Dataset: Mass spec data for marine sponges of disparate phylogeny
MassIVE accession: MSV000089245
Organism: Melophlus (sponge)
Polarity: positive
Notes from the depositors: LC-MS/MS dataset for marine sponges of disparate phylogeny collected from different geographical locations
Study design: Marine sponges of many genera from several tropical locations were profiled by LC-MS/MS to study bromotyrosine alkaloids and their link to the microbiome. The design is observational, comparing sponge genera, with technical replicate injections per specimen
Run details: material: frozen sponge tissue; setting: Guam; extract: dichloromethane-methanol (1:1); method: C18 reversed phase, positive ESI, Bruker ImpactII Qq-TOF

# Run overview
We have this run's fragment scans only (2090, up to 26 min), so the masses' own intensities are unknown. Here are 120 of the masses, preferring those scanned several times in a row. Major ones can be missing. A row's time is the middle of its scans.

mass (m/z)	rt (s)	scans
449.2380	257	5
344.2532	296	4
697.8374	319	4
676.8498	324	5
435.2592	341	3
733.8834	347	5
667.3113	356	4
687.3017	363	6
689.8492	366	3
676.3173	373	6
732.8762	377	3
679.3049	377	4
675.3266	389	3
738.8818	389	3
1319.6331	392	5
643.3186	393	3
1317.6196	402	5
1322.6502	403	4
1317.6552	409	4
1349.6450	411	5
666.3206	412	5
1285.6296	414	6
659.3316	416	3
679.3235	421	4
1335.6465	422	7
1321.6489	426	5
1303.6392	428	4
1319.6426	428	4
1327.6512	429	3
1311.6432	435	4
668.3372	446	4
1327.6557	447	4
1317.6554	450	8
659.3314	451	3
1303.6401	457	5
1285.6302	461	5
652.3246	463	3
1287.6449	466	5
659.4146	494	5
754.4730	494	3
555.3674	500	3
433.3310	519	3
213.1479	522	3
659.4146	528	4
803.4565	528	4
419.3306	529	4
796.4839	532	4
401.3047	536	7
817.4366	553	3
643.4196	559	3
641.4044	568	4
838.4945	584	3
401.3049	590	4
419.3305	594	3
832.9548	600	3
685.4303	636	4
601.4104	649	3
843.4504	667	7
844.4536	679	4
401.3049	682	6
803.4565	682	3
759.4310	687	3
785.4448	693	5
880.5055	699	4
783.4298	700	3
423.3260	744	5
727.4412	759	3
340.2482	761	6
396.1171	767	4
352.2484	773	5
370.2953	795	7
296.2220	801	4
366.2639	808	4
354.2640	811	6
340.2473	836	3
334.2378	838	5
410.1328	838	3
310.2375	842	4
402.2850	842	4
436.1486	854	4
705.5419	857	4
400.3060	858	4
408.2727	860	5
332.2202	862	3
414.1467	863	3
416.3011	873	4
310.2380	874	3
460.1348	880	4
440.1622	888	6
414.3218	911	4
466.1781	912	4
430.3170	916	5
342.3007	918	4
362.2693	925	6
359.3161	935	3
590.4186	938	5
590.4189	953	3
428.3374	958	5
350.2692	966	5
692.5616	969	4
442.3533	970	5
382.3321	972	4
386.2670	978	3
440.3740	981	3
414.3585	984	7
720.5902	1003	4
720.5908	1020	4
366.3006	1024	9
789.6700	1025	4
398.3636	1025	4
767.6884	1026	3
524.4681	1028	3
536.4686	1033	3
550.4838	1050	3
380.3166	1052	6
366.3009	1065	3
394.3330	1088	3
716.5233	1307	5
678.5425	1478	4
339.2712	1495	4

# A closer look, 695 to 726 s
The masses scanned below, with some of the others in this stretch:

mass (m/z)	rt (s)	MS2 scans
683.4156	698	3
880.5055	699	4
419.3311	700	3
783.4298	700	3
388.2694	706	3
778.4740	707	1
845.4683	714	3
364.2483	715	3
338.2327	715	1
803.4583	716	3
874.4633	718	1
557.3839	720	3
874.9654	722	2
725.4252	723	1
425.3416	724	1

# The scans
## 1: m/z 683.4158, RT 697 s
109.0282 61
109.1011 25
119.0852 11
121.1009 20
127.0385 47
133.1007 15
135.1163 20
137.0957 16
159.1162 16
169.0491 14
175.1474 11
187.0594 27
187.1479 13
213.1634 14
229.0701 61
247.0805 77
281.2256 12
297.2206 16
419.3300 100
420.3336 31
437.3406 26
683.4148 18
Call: Best ion formula, uncertain: C40H59O9+. Confidence 0.87.
Fragment ions:
109.0282 = C6H5O2+
109.1011 = C8H13+
119.0852 = C9H11+
121.1009 = C9H13+
127.0385 = C6H7O3+
133.1007 = C10H13+
135.1163 = C10H15+
137.0957 = C9H13O+
159.1162 = C12H15+
169.0491 = C8H9O4+
175.1474 = C13H19+
187.0594 = C8H11O5+
187.1479 = C14H19+
213.1634 = C16H21+
229.0701 = C10H13O6+
247.0805 = C10H15O7+
281.2256 = C21H29+
297.2206 = C21H29O+
419.3300 = C30H43O+
437.3406 = C30H45O2+
683.4148 = C40H59O9+ precursor

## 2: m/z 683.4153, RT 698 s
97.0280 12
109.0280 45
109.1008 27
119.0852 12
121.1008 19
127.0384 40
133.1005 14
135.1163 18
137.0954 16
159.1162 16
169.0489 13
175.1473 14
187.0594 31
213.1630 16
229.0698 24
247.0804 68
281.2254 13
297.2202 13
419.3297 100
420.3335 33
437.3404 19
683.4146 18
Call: Best ion formula, uncertain: C40H59O9+. Confidence 0.87.
Fragment ions:
97.0280 = C5H5O2+
109.0280 = C6H5O2+
109.1008 = C8H13+
119.0852 = C9H11+
121.1008 = C9H13+
127.0384 = C6H7O3+
133.1005 = C10H13+
135.1163 = C10H15+
137.0954 = C9H13O+
159.1162 = C12H15+
169.0489 = C8H9O4+
175.1473 = C13H19+
187.0594 = C8H11O5+
213.1630 = C16H21+
229.0698 = C10H13O6+
247.0804 = C10H15O7+
281.2254 = C21H29+
297.2202 = C21H29O+
419.3297 = C30H43O+
437.3404 = C30H45O2+
683.4146 = C40H59O9+ precursor

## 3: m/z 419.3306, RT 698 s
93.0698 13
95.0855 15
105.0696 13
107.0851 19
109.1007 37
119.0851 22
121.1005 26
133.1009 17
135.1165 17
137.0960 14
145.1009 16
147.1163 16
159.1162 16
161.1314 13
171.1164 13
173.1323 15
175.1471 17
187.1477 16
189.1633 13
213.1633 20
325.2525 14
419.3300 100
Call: Best ion formula, uncertain: C30H43O+. Confidence 0.76.
Fragment ions:
93.0698 = C7H9+
95.0855 = C7H11+
105.0696 = C8H9+
107.0851 = C8H11+
109.1007 = C8H13+
119.0851 = C9H11+
121.1005 = C9H13+
133.1009 = C10H13+
135.1165 = C10H15+
137.0960 = C9H13O+
145.1009 = C11H13+
147.1163 = C11H15+
159.1162 = C12H15+
161.1314 = C12H17+
171.1164 = C13H15+
173.1323 = C13H17+
175.1471 = C13H19+
187.1477 = C14H19+
189.1633 = C14H21+
213.1633 = C16H21+
325.2525 = C23H33O+ (loss of C7H10)
419.3300 = C30H43O+ precursor

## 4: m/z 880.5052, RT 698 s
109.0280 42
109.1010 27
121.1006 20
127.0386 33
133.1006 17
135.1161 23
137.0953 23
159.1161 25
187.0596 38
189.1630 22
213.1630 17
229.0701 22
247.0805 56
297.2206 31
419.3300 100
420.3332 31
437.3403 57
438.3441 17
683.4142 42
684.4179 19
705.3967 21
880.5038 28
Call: Ion formula C46H74NO15+; adduct and structure open. Confidence 0.99. Likely class: Prenol lipids.
Fragment ions:
109.0280 = C6H5O2+
109.1010 = C8H13+
121.1006 = C9H13+
127.0386 = C6H7O3+
133.1006 = C10H13+
135.1161 = C10H15+
137.0953 = C9H13O+
159.1161 = C12H15+
187.0596 = C8H11O5+
189.1630 = C14H21+
213.1630 = C16H21+
229.0701 = C10H13O6+
247.0805 = C10H15O7+
297.2206 = C21H29O+
419.3300 = C30H43O+
437.3403 = C30H45O2+
880.5038 = C46H74NO15+ precursor

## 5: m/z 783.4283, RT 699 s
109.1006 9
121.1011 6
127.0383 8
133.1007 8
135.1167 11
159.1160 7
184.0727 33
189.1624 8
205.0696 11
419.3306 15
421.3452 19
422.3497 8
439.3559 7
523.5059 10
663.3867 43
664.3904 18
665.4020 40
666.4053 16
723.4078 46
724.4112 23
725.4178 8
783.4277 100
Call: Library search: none. Formula: undetermined. Precursor loses C2H4O2 to 723.4078. By mass alone: 135.1167 C10H15+, 121.1011 C9H13+.

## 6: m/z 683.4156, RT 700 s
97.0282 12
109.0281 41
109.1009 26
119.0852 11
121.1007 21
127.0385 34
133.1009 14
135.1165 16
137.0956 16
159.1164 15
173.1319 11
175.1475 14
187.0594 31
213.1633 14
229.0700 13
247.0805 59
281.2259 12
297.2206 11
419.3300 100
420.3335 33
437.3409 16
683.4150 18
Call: Best ion formula, uncertain: C40H59O9+. Confidence 0.87.
Fragment ions:
97.0282 = C5H5O2+
109.0281 = C6H5O2+
109.1009 = C8H13+
119.0852 = C9H11+
121.1007 = C9H13+
127.0385 = C6H7O3+
133.1009 = C10H13+
135.1165 = C10H15+
137.0956 = C9H13O+
159.1164 = C12H15+
173.1319 = C13H17+
175.1475 = C13H19+
187.0594 = C8H11O5+
213.1633 = C16H21+
229.0700 = C10H13O6+
247.0805 = C10H15O7+
281.2259 = C21H29+
297.2206 = C21H29O+
419.3300 = C30H43O+
437.3409 = C30H45O2+
683.4150 = C40H59O9+ precursor

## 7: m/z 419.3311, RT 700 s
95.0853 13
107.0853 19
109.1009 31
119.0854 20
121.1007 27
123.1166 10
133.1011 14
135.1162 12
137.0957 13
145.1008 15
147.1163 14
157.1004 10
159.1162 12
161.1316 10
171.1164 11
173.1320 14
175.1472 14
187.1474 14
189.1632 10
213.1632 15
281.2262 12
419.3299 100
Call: Best ion formula, uncertain: C30H43O+. Confidence 0.76.
Fragment ions:
95.0853 = C7H11+
107.0853 = C8H11+
109.1009 = C8H13+
119.0854 = C9H11+
121.1007 = C9H13+
123.1166 = C9H15+
133.1011 = C10H13+
135.1162 = C10H15+
137.0957 = C9H13O+
145.1008 = C11H13+
147.1163 = C11H15+
157.1004 = C12H13+
159.1162 = C12H15+
161.1316 = C12H17+
171.1164 = C13H15+
173.1320 = C13H17+
175.1472 = C13H19+
187.1474 = C14H19+
189.1632 = C14H21+
213.1632 = C16H21+
281.2262 = C21H29+ (loss of C9H14O)
419.3299 = C30H43O+ precursor

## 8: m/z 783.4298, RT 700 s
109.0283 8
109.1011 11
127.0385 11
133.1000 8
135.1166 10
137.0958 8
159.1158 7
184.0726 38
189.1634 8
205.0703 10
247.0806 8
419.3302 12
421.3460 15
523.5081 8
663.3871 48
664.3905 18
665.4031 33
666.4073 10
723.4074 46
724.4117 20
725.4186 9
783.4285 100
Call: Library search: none. Formula: undetermined. Precursor loses C2H4O2 to 723.4074. By mass alone: 135.1166 C10H15+, 109.1011 C8H13+.

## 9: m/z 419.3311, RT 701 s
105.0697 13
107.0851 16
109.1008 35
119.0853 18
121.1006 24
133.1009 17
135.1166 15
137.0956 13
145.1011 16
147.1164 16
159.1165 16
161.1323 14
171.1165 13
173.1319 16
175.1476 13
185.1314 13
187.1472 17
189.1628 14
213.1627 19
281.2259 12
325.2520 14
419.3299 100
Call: Best ion formula, uncertain: C30H43O+. Confidence 0.76.
Fragment ions:
105.0697 = C8H9+
107.0851 = C8H11+
109.1008 = C8H13+
119.0853 = C9H11+
121.1006 = C9H13+
133.1009 = C10H13+
135.1166 = C10H15+
137.0956 = C9H13O+
145.1011 = C11H13+
147.1164 = C11H15+
159.1165 = C12H15+
161.1323 = C12H17+
171.1165 = C13H15+
173.1319 = C13H17+
175.1476 = C13H19+
185.1314 = C14H17+
187.1472 = C14H19+
189.1628 = C14H21+
213.1627 = C16H21+
281.2259 = C21H29+ (loss of C9H14O)
325.2520 = C23H33O+ (loss of C7H10)
419.3299 = C30H43O+ precursor

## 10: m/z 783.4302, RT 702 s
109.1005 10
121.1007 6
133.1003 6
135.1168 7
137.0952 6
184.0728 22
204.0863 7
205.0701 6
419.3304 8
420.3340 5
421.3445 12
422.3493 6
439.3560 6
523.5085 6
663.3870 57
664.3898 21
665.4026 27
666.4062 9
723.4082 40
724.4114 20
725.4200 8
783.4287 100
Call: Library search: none. Formula: undetermined. Precursor loses C2H4O2 to 723.4082. By mass alone: 135.1168 C10H15+.

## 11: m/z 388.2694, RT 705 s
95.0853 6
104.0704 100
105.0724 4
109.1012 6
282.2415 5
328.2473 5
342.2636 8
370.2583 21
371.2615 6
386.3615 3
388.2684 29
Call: Best ion formula, uncertain: C20H38NO6+. Confidence 0.68.
Fragment ions:
95.0853 = C7H11+
104.0704 = C4H10NO2+
109.1012 = C8H13+
282.2415 = C17H32NO2+ (loss of C3H6O4)
328.2473 = C18H34NO4+ (loss of C2H4O2)
342.2636 = C19H36NO4+ (loss of CH2O2)
370.2583 = C20H36NO5+ (loss of H2O)
388.2684 = C20H38NO6+ precursor

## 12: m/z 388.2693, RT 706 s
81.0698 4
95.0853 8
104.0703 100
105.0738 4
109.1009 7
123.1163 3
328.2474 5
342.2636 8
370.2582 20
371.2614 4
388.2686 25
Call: Best ion formula, uncertain: C20H38NO6+. Confidence 0.68.
Fragment ions:
95.0853 = C7H11+
104.0703 = C4H10NO2+
109.1009 = C8H13+
328.2474 = C18H34NO4+ (loss of C2H4O2)
342.2636 = C19H36NO4+ (loss of CH2O2)
370.2582 = C20H36NO5+ (loss of H2O)
388.2686 = C20H38NO6+ precursor

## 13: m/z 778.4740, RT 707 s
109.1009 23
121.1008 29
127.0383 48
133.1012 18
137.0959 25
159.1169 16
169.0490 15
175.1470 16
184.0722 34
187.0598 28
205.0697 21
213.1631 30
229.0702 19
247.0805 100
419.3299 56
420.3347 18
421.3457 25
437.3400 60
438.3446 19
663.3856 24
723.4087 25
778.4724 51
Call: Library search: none. Formula: undetermined. By mass alone: 159.1169 C12H15+, 133.1012 C10H13+.

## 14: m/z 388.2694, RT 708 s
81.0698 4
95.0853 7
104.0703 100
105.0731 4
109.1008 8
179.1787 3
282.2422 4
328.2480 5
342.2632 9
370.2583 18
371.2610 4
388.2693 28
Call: Best ion formula, uncertain: C20H38NO6+. Confidence 0.68.
Fragment ions:
95.0853 = C7H11+
104.0703 = C4H10NO2+
109.1008 = C8H13+
282.2422 = C17H32NO2+ (loss of C3H6O4)
328.2480 = C18H34NO4+ (loss of C2H4O2)
342.2632 = C19H36NO4+ (loss of CH2O2)
370.2583 = C20H36NO5+ (loss of H2O)
388.2693 = C20H38NO6+ precursor

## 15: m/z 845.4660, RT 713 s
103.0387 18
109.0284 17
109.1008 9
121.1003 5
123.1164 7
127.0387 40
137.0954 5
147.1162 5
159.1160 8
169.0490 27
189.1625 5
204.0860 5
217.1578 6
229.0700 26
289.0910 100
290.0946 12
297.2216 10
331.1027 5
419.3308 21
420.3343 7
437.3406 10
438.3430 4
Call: Best ion formula, uncertain: C46H69O14+. Confidence 0.78.
Fragment ions:
103.0387 = C4H7O3+
109.0284 = C6H5O2+
109.1008 = C8H13+
121.1003 = C9H13+
123.1164 = C9H15+
127.0387 = C6H7O3+
137.0954 = C9H13O+
147.1162 = C11H15+
159.1160 = C12H15+
169.0490 = C8H9O4+
189.1625 = C14H21+
217.1578 = C15H21O+
229.0700 = C10H13O6+
289.0910 = C12H17O8+
297.2216 = C21H29O+
331.1027 = C14H19O9+
419.3308 = C30H43O+
437.3406 = C30H45O2+

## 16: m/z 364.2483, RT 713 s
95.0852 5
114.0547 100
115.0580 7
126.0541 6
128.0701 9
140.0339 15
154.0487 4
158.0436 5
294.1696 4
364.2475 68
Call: C21H34NO4+; most likely C21H33NO4 as [M+H]+. No structure assigned. Confidence 0.87.
Fragment ions:
95.0852 = C7H11+
114.0547 = C5H8NO2+
128.0701 = C6H10NO2+
140.0339 = C6H6NO3+
154.0487 = C7H8NO3+
158.0436 = C6H8NO4+
364.2475 = C21H34NO4+ precursor

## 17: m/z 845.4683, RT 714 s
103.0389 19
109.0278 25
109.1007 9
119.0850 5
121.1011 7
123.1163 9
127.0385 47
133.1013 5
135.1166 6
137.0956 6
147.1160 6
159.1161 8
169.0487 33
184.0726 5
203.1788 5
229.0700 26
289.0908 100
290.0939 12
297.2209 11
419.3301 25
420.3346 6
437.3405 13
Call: Best ion formula, uncertain: C46H69O14+. Confidence 0.78.
Fragment ions:
103.0389 = C4H7O3+
109.0278 = C6H5O2+
109.1007 = C8H13+
119.0850 = C9H11+
121.1011 = C9H13+
123.1163 = C9H15+
127.0385 = C6H7O3+
133.1013 = C10H13+
135.1166 = C10H15+
137.0956 = C9H13O+
147.1160 = C11H15+
159.1161 = C12H15+
169.0487 = C8H9O4+
203.1788 = C15H23+
229.0700 = C10H13O6+
289.0908 = C12H17O8+
297.2209 = C21H29O+
419.3301 = C30H43O+
437.3405 = C30H45O2+

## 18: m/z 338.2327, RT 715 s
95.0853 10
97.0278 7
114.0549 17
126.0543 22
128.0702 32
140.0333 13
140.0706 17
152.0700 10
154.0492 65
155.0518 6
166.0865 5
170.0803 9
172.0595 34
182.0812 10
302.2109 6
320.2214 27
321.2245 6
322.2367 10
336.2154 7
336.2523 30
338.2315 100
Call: C19H32NO4+; most likely C19H31NO4 as [M+H]+. No structure assigned. Confidence 0.86.
Fragment ions:
95.0853 = C7H11+
97.0278 = C5H5O2+
114.0549 = C5H8NO2+
128.0702 = C6H10NO2+
140.0333 = C6H6NO3+ (loss of C13H26O)
140.0706 = C7H10NO2+ (loss of C12H22O2)
152.0700 = C8H10NO2+ (loss of C11H22O2)
154.0492 = C7H8NO3+ (loss of C12H24O)
166.0865 = C9H12NO2+ (loss of C10H20O2)
170.0803 = C8H12NO3+ (loss of C11H20O)
172.0595 = C7H10NO4+ (loss of C12H22)
182.0812 = C9H12NO3+ (loss of C10H20O)
302.2109 = C19H28NO2+ (loss of 2 H2O)
320.2214 = C19H30NO3+ (loss of H2O)
338.2315 = C19H32NO4+ precursor

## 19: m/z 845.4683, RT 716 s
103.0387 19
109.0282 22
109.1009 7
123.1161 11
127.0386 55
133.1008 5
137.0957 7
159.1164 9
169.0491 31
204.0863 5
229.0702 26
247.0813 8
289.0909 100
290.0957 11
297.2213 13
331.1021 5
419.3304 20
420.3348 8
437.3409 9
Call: Best ion formula, uncertain: C46H69O14+. Confidence 0.78.
Fragment ions:
103.0387 = C4H7O3+
109.0282 = C6H5O2+
109.1009 = C8H13+
123.1161 = C9H15+
127.0386 = C6H7O3+
133.1008 = C10H13+
137.0957 = C9H13O+
159.1164 = C12H15+
169.0491 = C8H9O4+
229.0702 = C10H13O6+
247.0813 = C10H15O7+
289.0909 = C12H17O8+
297.2213 = C21H29O+
331.1021 = C14H19O9+
419.3304 = C30H43O+
437.3409 = C30H45O2+

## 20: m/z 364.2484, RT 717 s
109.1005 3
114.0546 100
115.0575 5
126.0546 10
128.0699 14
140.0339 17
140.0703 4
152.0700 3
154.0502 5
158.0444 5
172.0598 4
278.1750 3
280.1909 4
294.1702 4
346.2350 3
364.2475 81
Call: C21H34NO4+; most likely C21H33NO4 as [M+H]+. No structure assigned. Confidence 0.87.
Fragment ions:
114.0546 = C5H8NO2+
128.0699 = C6H10NO2+
140.0339 = C6H6NO3+
154.0502 = C7H8NO3+
158.0444 = C6H8NO4+
364.2475 = C21H34NO4+ precursor

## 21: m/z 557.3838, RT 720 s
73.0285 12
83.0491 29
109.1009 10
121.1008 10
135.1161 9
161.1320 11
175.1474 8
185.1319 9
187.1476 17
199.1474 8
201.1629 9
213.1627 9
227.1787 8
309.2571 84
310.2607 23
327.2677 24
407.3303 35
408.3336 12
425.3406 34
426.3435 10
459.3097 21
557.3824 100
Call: C34H53O6+; most likely C34H52O6 as [M+H]+. No structure assigned. Confidence 0.94.
Fragment ions:
73.0285 = C3H5O2+
83.0491 = C5H7O+
109.1009 = C8H13+
121.1008 = C9H13+
135.1161 = C10H15+
161.1320 = C12H17+
175.1474 = C13H19+
185.1319 = C14H17+
187.1476 = C14H19+
199.1474 = C15H19+
201.1629 = C15H21+
213.1627 = C16H21+
227.1787 = C17H23+
309.2571 = C23H33+
327.2677 = C23H35O+
407.3303 = C29H43O+ (loss of C5H10O5)
425.3406 = C29H45O2+ (loss of C5H8O4)
459.3097 = C28H43O5+ (loss of C6H10O)
557.3824 = C34H53O6+ precursor

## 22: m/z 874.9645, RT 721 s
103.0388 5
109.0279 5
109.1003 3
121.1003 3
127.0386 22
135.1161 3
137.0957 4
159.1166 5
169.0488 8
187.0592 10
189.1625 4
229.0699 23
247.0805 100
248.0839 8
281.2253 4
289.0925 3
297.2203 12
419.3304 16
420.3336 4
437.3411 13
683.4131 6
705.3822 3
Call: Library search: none. Formula: undetermined. By mass alone: 159.1166 C12H15+, 103.0388 C4H7O3+.

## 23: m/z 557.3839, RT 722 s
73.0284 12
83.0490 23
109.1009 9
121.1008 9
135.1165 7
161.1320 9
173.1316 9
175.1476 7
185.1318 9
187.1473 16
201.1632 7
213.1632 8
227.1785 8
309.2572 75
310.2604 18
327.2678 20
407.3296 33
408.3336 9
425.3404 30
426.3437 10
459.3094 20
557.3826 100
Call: C34H53O6+; most likely C34H52O6 as [M+H]+. No structure assigned. Confidence 0.94.
Fragment ions:
73.0284 = C3H5O2+
83.0490 = C5H7O+
109.1009 = C8H13+
121.1008 = C9H13+
135.1165 = C10H15+
161.1320 = C12H17+
173.1316 = C13H17+
175.1476 = C13H19+
185.1318 = C14H17+
187.1473 = C14H19+
201.1632 = C15H21+
213.1632 = C16H21+
227.1785 = C17H23+
309.2572 = C23H33+
327.2678 = C23H35O+
407.3296 = C29H43O+ (loss of C5H10O5)
425.3404 = C29H45O2+ (loss of C5H8O4)
459.3094 = C28H43O5+ (loss of C6H10O)
557.3826 = C34H53O6+ precursor

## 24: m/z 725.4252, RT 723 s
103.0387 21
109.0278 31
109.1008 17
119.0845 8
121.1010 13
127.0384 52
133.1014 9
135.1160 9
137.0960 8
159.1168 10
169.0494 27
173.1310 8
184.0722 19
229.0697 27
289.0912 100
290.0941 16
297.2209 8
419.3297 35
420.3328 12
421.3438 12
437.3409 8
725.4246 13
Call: Ion formula C42H61O10+; adduct and structure open. Confidence 0.94.
Fragment ions:
103.0387 = C4H7O3+
109.0278 = C6H5O2+
109.1008 = C8H13+
119.0845 = C9H11+
121.1010 = C9H13+
127.0384 = C6H7O3+
133.1014 = C10H13+
135.1160 = C10H15+
137.0960 = C9H13O+
159.1168 = C12H15+
169.0494 = C8H9O4+
173.1310 = C13H17+
229.0697 = C10H13O6+
289.0912 = C12H17O8+
297.2209 = C21H29O+
419.3297 = C30H43O+
421.3438 = C30H45O+
437.3409 = C30H45O2+
725.4246 = C42H61O10+ precursor

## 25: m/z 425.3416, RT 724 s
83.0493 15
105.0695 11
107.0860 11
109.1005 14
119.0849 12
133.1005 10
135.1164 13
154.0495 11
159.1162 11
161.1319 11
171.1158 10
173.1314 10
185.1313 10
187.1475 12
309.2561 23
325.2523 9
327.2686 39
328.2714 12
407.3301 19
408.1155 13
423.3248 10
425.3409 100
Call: Ion formula C29H45O2+; adduct and structure open. Confidence 1.00.
Fragment ions:
83.0493 = C5H7O+
105.0695 = C8H9+
107.0860 = C8H11+
109.1005 = C8H13+
119.0849 = C9H11+
133.1005 = C10H13+
135.1164 = C10H15+
159.1162 = C12H15+
161.1319 = C12H17+
171.1158 = C13H15+
173.1314 = C13H17+
185.1313 = C14H17+
187.1475 = C14H19+
309.2561 = C23H33+ (loss of C6H12O2)
325.2523 = C23H33O+ (loss of C6H12O)
327.2686 = C23H35O+ (loss of C6H10O)
407.3301 = C29H43O+ (loss of H2O)
425.3409 = C29H45O2+ precursor

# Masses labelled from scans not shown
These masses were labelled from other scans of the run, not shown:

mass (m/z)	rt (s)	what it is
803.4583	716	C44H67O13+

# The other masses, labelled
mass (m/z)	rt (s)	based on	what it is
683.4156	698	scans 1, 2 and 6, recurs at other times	tentatively C40H59O9+ (perhaps background, or a peak's tail)
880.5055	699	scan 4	C46H74NO15+
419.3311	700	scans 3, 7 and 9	tentatively C30H43O+
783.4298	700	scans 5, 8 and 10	not assigned
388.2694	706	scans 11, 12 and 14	tentatively C20H38NO6+
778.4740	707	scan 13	not assigned
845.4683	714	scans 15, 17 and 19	tentatively C46H69O14+
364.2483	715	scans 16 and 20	probably C21H33NO4 [M+H]+
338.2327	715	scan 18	probably C19H31NO4 [M+H]+
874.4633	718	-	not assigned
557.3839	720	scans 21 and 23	probably C34H52O6 [M+H]+
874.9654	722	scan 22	not assigned
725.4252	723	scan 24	C42H61O10+
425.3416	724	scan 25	C29H45O2+